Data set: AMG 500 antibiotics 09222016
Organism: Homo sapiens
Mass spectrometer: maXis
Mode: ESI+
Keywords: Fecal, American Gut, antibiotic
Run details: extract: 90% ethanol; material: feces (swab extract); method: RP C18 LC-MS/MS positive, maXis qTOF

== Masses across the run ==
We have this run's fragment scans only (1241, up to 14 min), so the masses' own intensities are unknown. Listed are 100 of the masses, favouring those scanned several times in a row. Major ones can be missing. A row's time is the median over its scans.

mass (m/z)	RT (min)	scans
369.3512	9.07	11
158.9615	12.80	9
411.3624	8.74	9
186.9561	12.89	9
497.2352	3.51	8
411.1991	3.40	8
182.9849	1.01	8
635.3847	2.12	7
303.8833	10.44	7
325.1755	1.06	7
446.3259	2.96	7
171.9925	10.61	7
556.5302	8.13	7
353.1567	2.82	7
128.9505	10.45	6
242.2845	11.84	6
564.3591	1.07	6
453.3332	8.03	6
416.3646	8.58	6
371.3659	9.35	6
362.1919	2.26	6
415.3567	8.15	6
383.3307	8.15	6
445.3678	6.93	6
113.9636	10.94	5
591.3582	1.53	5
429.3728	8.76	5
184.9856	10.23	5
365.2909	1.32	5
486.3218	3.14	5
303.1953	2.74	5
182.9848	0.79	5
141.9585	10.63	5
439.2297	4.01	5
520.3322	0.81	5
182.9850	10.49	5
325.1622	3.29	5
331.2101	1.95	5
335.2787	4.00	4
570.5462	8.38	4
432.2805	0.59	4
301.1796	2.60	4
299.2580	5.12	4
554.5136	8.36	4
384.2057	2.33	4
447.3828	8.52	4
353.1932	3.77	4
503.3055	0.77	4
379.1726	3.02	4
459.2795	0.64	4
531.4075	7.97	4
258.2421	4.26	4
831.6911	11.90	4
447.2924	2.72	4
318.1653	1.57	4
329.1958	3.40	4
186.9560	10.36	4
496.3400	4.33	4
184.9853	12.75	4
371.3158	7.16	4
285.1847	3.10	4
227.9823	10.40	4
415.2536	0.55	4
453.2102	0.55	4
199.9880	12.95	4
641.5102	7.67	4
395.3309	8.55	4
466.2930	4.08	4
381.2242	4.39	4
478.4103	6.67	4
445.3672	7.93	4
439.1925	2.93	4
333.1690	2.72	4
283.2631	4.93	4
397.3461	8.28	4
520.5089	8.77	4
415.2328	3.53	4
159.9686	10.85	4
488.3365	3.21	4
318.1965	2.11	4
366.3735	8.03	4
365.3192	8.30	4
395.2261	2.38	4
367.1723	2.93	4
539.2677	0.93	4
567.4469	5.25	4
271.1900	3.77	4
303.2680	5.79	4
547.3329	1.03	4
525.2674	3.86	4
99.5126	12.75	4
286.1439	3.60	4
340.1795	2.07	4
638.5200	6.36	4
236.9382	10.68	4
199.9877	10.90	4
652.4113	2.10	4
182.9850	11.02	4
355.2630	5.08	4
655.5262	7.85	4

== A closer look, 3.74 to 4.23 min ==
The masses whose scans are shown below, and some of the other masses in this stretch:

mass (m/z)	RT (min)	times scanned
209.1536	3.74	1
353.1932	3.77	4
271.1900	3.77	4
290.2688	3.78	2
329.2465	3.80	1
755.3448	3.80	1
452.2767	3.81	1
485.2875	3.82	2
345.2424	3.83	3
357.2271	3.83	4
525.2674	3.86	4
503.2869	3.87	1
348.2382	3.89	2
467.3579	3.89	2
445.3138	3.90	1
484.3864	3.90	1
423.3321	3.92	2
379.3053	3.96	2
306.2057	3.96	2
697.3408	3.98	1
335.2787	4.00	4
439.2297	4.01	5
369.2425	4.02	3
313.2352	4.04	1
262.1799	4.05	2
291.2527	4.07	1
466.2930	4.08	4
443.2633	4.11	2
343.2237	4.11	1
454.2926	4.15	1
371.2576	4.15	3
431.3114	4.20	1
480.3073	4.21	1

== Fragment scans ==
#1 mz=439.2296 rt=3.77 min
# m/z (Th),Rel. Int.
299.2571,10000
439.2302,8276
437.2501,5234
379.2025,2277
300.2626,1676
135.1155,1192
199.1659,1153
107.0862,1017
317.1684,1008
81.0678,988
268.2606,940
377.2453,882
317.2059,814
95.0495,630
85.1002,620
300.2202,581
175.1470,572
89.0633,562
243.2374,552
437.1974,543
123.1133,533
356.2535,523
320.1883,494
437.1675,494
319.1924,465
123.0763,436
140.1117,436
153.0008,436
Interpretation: Best ion formula, uncertain: C21H36NaO8+.

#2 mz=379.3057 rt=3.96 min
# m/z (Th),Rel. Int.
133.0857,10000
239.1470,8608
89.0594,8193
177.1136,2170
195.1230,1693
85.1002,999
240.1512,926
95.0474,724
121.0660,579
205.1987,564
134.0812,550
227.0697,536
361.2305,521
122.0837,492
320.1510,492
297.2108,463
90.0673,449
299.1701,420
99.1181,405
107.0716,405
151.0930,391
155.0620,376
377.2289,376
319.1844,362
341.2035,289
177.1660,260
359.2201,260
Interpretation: Likely formula C20H42O6 ([M+H]+, ion C20H43O6+). This scan alone may not settle the call.
Structure candidates for C20H42O6 [M+H]+, most likely first: 2-[2-[2-[2-(2-decoxyethoxy)ethoxy]ethoxy]ethoxy]ethanol, CCCCCCCCCCOCCOCCOCCOCCOCCO: 31%; CCCCCCC(C)CCOCCOCCOCCOCCOCCO: 7%; CC(C)CCCCCCCOCCOCCOCCOCCOCCO: 4%; CCCCCCCC(C)COCCOCCOCCOCCOCCO: 3%; none of these: 55%
Annotated peaks: 85.1002: C6H13+; 89.0594: C4H9O2+; 133.0857: C6H13O3+; 195.1230: C8H19O5+

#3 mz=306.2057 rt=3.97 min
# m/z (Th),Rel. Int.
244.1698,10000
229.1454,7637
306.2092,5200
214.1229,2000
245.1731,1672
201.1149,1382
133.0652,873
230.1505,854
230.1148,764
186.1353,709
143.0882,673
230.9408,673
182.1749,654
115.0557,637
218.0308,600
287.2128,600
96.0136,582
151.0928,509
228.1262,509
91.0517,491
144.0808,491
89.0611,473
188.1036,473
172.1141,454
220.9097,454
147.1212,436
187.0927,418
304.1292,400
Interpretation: Ranked ion formulas (unconfirmed): C18H28NO3+ 0.45.

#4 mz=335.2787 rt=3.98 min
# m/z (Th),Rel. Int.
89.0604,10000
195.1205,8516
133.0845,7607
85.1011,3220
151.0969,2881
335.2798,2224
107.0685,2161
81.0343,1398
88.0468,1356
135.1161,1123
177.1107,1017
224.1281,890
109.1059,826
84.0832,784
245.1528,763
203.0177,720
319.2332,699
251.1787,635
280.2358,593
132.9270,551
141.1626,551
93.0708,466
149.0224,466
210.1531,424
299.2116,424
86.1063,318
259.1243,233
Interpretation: Best ion formula, uncertain: C18H39O5+. This scan alone may not settle the call.

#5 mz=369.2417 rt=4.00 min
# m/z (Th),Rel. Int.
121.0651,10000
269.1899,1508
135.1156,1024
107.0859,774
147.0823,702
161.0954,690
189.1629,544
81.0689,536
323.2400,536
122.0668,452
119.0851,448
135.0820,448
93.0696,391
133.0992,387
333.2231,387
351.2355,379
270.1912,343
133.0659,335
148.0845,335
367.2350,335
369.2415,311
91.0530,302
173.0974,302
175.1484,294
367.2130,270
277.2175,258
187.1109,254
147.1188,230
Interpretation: Likely formula C24H32O3 ([M+H]+, ion C24H33O3+). Likely class: Steroids and steroid derivatives.
Structure candidates for C24H32O3 [M+H]+, most likely first: CC(C=CC(=O)O)C1CCC2C3CCC4=CC(=O)C=CC4(C)C3CCC12C: 47%; none of these: 53%
Annotated peaks: 81.0689: C6H9+; 107.0859: C8H11+; 119.0851: C9H11+; 121.0651: C8H9O+; 161.0954: C11H13O+; 189.1629: C14H21+; 269.1899: C19H25O+

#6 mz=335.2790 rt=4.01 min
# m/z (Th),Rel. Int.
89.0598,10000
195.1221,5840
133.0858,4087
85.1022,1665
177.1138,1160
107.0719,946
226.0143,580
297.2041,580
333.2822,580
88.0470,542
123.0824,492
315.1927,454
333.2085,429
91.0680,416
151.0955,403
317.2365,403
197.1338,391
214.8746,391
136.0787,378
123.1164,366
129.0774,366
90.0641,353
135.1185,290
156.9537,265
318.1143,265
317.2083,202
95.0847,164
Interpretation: Tentatively 2-[2-[2-(2-decoxyethoxy)ethoxy]ethoxy]ethanol, CCCCCCCCCCOCCOCCOCCOCCO or a related isomer (C18H38O5, [M+H]+). Likely class: Organooxygen compounds. This scan alone may not settle the call.
Annotated peaks: 151.0955: C6H15O4+; 195.1221: C8H19O5+

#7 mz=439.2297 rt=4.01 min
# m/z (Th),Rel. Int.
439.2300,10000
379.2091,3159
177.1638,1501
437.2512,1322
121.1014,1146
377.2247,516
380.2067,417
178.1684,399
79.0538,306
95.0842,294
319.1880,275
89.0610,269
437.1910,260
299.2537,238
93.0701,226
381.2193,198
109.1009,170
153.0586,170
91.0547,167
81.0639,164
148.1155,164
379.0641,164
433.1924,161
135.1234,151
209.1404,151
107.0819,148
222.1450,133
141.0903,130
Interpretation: Likely formula C21H36O8 ([M+Na]+, ion C21H36NaO8+).
Annotated peaks: 79.0538: C6H7+; 91.0547: C7H7+; 93.0701: C7H9+; 109.1009: C8H13+; 121.1014: C9H13+; 141.0903: C8H13O2+; 177.1638: C13H21+; 319.1880: C17H28NaO4+; 379.2091: C19H32NaO6+; 439.2300: precursor

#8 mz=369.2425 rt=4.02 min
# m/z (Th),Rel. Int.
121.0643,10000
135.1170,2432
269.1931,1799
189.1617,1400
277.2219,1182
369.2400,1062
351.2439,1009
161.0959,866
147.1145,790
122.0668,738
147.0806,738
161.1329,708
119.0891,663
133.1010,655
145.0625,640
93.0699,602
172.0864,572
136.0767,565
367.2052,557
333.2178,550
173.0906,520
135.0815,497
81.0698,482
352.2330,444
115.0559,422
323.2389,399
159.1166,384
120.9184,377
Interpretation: Best ion formula, uncertain: C24H33O3+. This scan alone may not settle the call.
Structure candidates for C24H32O3 [M+H]+, most likely first: CCC=CCOC1CC2C(CCC3(C)C(=O)CCC23)C2(C)C=CC(=O)C=C12: 10%; C=CCC1CC2=CC(=O)C=CC2(C)C2CCC3(C)C(OC(C)=O)CCC3C12: 7%; 3-Oxochola-1,4,6-trien-24-oic acid, CC(CCC(=O)O)C1CCC2C3C=CC4=CC(=O)C=CC4(C)C3CCC12C: 5%; none of these: 78%
Annotated peaks: 81.0698: C6H9+; 93.0699: C7H9+; 121.0643: C8H9O+; 133.1010: C10H13+; 135.1170: C10H15+; 147.0806: C10H11O+; 161.0959: C11H13O+; 161.1329: C12H17+; 369.2400: precursor

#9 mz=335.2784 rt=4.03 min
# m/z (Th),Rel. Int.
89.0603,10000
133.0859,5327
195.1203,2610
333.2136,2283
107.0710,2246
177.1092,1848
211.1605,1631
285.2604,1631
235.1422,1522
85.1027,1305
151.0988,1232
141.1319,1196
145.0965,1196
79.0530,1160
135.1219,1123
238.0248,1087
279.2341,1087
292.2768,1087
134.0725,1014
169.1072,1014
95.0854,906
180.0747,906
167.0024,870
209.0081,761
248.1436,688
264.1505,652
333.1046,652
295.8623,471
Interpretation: Best ion formula, uncertain: C18H39O5+.

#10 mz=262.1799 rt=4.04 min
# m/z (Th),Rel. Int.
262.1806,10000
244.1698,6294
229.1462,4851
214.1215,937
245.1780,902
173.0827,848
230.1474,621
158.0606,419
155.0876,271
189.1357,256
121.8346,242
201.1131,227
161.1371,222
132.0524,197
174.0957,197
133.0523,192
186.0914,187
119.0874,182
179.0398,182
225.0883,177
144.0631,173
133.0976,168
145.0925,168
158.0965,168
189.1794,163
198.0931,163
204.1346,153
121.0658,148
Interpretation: Likely formula C16H23NO2 ([M+H]+, ion C16H24NO2+).
Annotated peaks: 173.0827: C11H11NO+•; 214.1215: C14H16NO+; 229.1462: C15H19NO+•; 244.1698: C16H22NO+; 245.1780: C16H23NO+•; 262.1806: precursor

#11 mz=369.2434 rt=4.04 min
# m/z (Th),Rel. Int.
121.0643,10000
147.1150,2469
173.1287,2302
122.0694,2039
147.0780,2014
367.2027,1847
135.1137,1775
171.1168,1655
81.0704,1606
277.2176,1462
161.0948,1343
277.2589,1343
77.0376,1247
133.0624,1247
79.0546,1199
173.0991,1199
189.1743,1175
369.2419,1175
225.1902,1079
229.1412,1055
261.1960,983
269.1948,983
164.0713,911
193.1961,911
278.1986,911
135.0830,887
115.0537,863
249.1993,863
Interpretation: The ion is C24H33O3+. This scan alone may not settle the call.

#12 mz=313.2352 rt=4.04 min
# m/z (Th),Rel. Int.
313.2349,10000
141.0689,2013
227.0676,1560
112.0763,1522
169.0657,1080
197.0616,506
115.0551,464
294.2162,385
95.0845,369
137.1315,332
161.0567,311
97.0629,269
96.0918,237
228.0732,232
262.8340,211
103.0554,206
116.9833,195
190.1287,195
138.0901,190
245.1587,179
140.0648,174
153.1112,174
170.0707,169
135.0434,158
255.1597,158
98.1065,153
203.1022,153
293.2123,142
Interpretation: Low-mass fragments fit 137.1315 C10H17+, 112.0763 C6H10NO+.

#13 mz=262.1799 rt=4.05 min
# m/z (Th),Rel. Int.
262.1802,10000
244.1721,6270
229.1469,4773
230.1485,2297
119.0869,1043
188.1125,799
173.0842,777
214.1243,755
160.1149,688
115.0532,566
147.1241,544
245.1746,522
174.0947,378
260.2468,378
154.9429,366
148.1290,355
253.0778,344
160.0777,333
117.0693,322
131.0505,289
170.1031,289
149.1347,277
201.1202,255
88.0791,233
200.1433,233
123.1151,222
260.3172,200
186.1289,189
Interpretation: Best ion formula, uncertain: C16H24NO2+. This scan alone may not settle the call.

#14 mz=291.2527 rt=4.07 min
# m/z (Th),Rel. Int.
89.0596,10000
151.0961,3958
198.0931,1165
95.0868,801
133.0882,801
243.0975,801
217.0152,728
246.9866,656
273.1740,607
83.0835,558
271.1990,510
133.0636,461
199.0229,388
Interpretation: Likely formula C16H34O4 ([M+H]+, ion C16H35O4+). Likely class: Organooxygen compounds.
Structure candidates for C16H34O4 [M+H]+, most likely first: 2-[2-(2-decoxyethoxy)ethoxy]ethanol, CCCCCCCCCCOCCOCCOCCO: 44%; 2-[2-[2-(3-methylnonoxy)ethoxy]ethoxy]ethanol, CCCCCCC(C)CCOCCOCCOCCO: 5%; 2-[2-[2-(7-methylnonoxy)ethoxy]ethoxy]ethanol, CCC(C)CCCCCCOCCOCCOCCO: 3%; 2-[2-[2-(8-methylnonoxy)ethoxy]ethoxy]ethanol, CC(C)CCCCCCCOCCOCCOCCO: 3%; none of these: 45%
Annotated peaks: 151.0961: C6H15O4+

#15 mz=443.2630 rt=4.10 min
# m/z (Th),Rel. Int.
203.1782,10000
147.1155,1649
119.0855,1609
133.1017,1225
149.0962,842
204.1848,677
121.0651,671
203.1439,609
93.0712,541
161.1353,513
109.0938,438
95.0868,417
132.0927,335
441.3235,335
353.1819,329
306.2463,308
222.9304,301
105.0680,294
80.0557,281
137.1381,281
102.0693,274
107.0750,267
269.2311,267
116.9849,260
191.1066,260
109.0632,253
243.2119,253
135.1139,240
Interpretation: Best ion formula, uncertain: C23H39O8+. This scan alone may not settle the call.
Annotated peaks: 119.0855: C9H11+; 121.0651: C8H9O+; 133.1017: C10H13+; 149.0962: C10H13O+; 203.1439: C14H19O+; 203.1782: C15H23+

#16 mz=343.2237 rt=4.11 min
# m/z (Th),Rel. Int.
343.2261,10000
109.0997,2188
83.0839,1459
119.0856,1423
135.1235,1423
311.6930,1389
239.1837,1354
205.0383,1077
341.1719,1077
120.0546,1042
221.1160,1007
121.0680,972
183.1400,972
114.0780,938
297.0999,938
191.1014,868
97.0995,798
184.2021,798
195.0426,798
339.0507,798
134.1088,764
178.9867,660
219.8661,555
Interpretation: Best ion formula, uncertain: C20H32NaO3+. Another ion of the same compound would help confirm this.

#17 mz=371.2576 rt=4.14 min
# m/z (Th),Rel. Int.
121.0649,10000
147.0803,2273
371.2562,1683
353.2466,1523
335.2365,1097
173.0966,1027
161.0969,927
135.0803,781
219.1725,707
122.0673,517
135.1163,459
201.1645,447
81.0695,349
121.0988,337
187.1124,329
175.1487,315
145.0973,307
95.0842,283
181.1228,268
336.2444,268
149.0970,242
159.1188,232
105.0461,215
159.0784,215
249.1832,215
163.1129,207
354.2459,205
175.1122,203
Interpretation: Tentatively 3-Oxochola-1,4-dien-24-oic Acid, CC(CCC(=O)O)C1CCC2C3CCC4=CC(=O)C=CC4(C)C3CCC12C (C24H34O3, [M+H]+). Likely class: Steroids and steroid derivatives.
Structure candidates for C24H34O3 [M+H]+, most likely first: 3-Oxochola-1,4-dien-24-oic Acid, CC(CCC(=O)O)C1CCC2C3CCC4=CC(=O)C=CC4(C)C3CCC12C: 63%; none of these: 37%
Annotated peaks: 121.0649: C8H9O+; 135.0803: C9H11O+; 135.1163: C10H15+; 147.0803: C10H11O+; 161.0969: C11H13O+; 173.0966: C12H13O+; 201.1645: C15H21+; 335.2365: C24H31O+; 353.2466: C24H33O2+; 371.2562: precursor

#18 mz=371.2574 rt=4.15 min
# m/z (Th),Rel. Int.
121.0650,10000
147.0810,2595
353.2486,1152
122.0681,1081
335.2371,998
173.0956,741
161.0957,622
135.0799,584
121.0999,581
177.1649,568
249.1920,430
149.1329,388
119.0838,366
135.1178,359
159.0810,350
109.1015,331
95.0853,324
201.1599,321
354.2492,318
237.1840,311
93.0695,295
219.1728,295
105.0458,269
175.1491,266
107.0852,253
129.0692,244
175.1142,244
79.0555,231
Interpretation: Tentatively 3-Oxochola-1,4-dien-24-oic Acid, CC(CCC(=O)O)C1CCC2C3CCC4=CC(=O)C=CC4(C)C3CCC12C (C24H34O3, [M+H]+). Likely class: Steroids and steroid derivatives.
Structure candidates for C24H34O3 [M+H]+, most likely first: 3-Oxochola-1,4-dien-24-oic Acid, CC(CCC(=O)O)C1CCC2C3CCC4=CC(=O)C=CC4(C)C3CCC12C: 60%; none of these: 40%
Annotated peaks: 121.0650: C8H9O+; 135.0799: C9H11O+; 147.0810: C10H11O+; 161.0957: C11H13O+; 173.0956: C12H13O+; 335.2371: C24H31O+; 353.2486: C24H33O2+

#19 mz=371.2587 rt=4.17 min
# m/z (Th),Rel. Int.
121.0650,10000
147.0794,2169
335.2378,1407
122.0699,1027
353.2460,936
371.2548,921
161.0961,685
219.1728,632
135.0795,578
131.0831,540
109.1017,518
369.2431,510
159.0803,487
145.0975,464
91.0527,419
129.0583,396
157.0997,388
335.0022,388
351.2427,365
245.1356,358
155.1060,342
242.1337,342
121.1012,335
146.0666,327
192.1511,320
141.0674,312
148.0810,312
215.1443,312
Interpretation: Tentatively 3-Oxochola-1,4-dien-24-oic Acid, CC(CCC(=O)O)C1CCC2C3CCC4=CC(=O)C=CC4(C)C3CCC12C (C24H34O3, [M+H]+). Likely class: Steroids and steroid derivatives.
Structure candidates for C24H34O3 [M+H]+, most likely first: 3-Oxochola-1,4-dien-24-oic Acid, CC(CCC(=O)O)C1CCC2C3CCC4=CC(=O)C=CC4(C)C3CCC12C: 58%; none of these: 42%
Annotated peaks: 109.1017: C8H13+; 121.0650: C8H9O+; 135.0795: C9H11O+; 159.0803: C11H11O+; 161.0961: C11H13O+; 335.2378: C24H31O+; 353.2460: C24H33O2+; 371.2548: precursor

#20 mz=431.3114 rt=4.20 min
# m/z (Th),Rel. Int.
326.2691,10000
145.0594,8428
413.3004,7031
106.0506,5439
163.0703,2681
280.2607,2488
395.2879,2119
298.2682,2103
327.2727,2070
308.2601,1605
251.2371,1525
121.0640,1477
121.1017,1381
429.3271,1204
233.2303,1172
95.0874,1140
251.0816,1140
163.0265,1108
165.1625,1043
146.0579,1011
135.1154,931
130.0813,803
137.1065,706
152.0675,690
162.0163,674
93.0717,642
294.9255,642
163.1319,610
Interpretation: Likely formula C22H42N2O6 ([M+H]+, ion C22H43N2O6+). Likely class: Carboxylic acids and derivatives.
Structure candidates for C22H42N2O6 [M+H]+, most likely first: N-3-hydroxy-13-methyl-hexadecanoyl glycyl-serine, CC(C)CCCCCCCCCCCC(O)CC(=O)NCC(=O)NC(CO)C(=O)O: 46%; CCCCCCCCCCCCCCC(O)CC(=O)NCC(=O)NC(CO)C(=O)O (in silico): 4%; none of these: 50%
Annotated peaks: 106.0506: C3H8NO3+; 121.0640: C8H9O+; 121.1017: C9H13+; 137.1065: C8H13N2+; 163.0265: C8H5NO3+•; 163.0703: C5H11N2O4+; 163.1319: C8H19O3+; 251.2371: C17H31O+; 308.2601: C19H34NO2+; 326.2691: C19H36NO3+; 395.2879: C22H39N2O4+; 413.3004: C22H41N2O5+

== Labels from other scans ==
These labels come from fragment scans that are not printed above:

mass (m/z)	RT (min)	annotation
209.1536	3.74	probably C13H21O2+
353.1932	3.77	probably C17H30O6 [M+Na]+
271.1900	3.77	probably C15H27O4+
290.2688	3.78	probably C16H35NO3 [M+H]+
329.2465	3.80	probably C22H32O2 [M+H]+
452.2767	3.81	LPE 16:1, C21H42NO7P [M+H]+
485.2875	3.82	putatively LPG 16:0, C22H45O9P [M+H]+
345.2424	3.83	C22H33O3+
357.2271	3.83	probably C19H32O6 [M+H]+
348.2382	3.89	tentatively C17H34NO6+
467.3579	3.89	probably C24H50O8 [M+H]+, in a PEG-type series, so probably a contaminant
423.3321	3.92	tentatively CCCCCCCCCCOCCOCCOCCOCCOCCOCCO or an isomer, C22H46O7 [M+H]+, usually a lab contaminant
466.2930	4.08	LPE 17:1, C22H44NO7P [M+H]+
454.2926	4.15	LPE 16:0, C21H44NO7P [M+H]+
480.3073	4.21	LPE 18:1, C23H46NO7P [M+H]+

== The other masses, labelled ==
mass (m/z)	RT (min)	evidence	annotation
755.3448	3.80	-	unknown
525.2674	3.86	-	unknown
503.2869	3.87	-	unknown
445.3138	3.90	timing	probably [M+Na]+ of the molecule that gives 423.3321 (tentatively CCCCCCCCCCOCCOCCOCCOCCOCCOCCO or an isomer), usually a lab contaminant
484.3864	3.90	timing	probably [M+NH4]+ of the molecule that gives 467.3579 (C24H50O8), in a PEG-type series, so probably a contaminant
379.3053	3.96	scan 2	probably C20H42O6 [M+H]+, in a PEG-type series, so probably a contaminant
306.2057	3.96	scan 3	unknown
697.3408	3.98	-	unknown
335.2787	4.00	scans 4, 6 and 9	tentatively 2-[2-[2-(2-decoxyethoxy)ethoxy]ethoxy]ethanol or an isomer, C18H38O5 [M+H]+, usually a lab contaminant
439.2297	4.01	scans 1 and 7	probably C21H36O8 [M+Na]+
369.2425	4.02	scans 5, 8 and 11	probably C24H32O3 [M+H]+
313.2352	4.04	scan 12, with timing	probably [M+Na]+ of the molecule that gives 291.2527 (C16H34O4), in a PEG-type series, so probably a contaminant
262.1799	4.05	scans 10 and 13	probably C16H23NO2 [M+H]+
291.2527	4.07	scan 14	probably C16H34O4 [M+H]+, in a PEG-type series, so probably a contaminant
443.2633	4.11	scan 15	tentatively C23H39O8+
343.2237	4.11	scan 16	tentatively C20H32NaO3+
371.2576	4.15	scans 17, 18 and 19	tentatively 3-Oxochola-1,4-dien-24-oic Acid, C24H34O3 [M+H]+
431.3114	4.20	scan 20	probably C22H42N2O6 [M+H]+

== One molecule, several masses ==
- At 3.89 min, 2 masses probably come from one molecule, C24H50O8, in a PEG-type series, so probably a contaminant: 467.3579 [M+H]+ and 484.3864 [M+NH4]+.
- At 3.92 min, 2 masses probably come from one molecule, tentatively CCCCCCCCCCOCCOCCOCCOCCOCCOCCO or an isomer (C22H46O7), usually a lab contaminant: 423.3321 [M+H]+ and 445.3138 [M+Na]+.
- At 4.07 min, 2 masses probably come from one molecule, C16H34O4, in a PEG-type series, so probably a contaminant: 291.2527 [M+H]+ and 313.2352 [M+Na]+.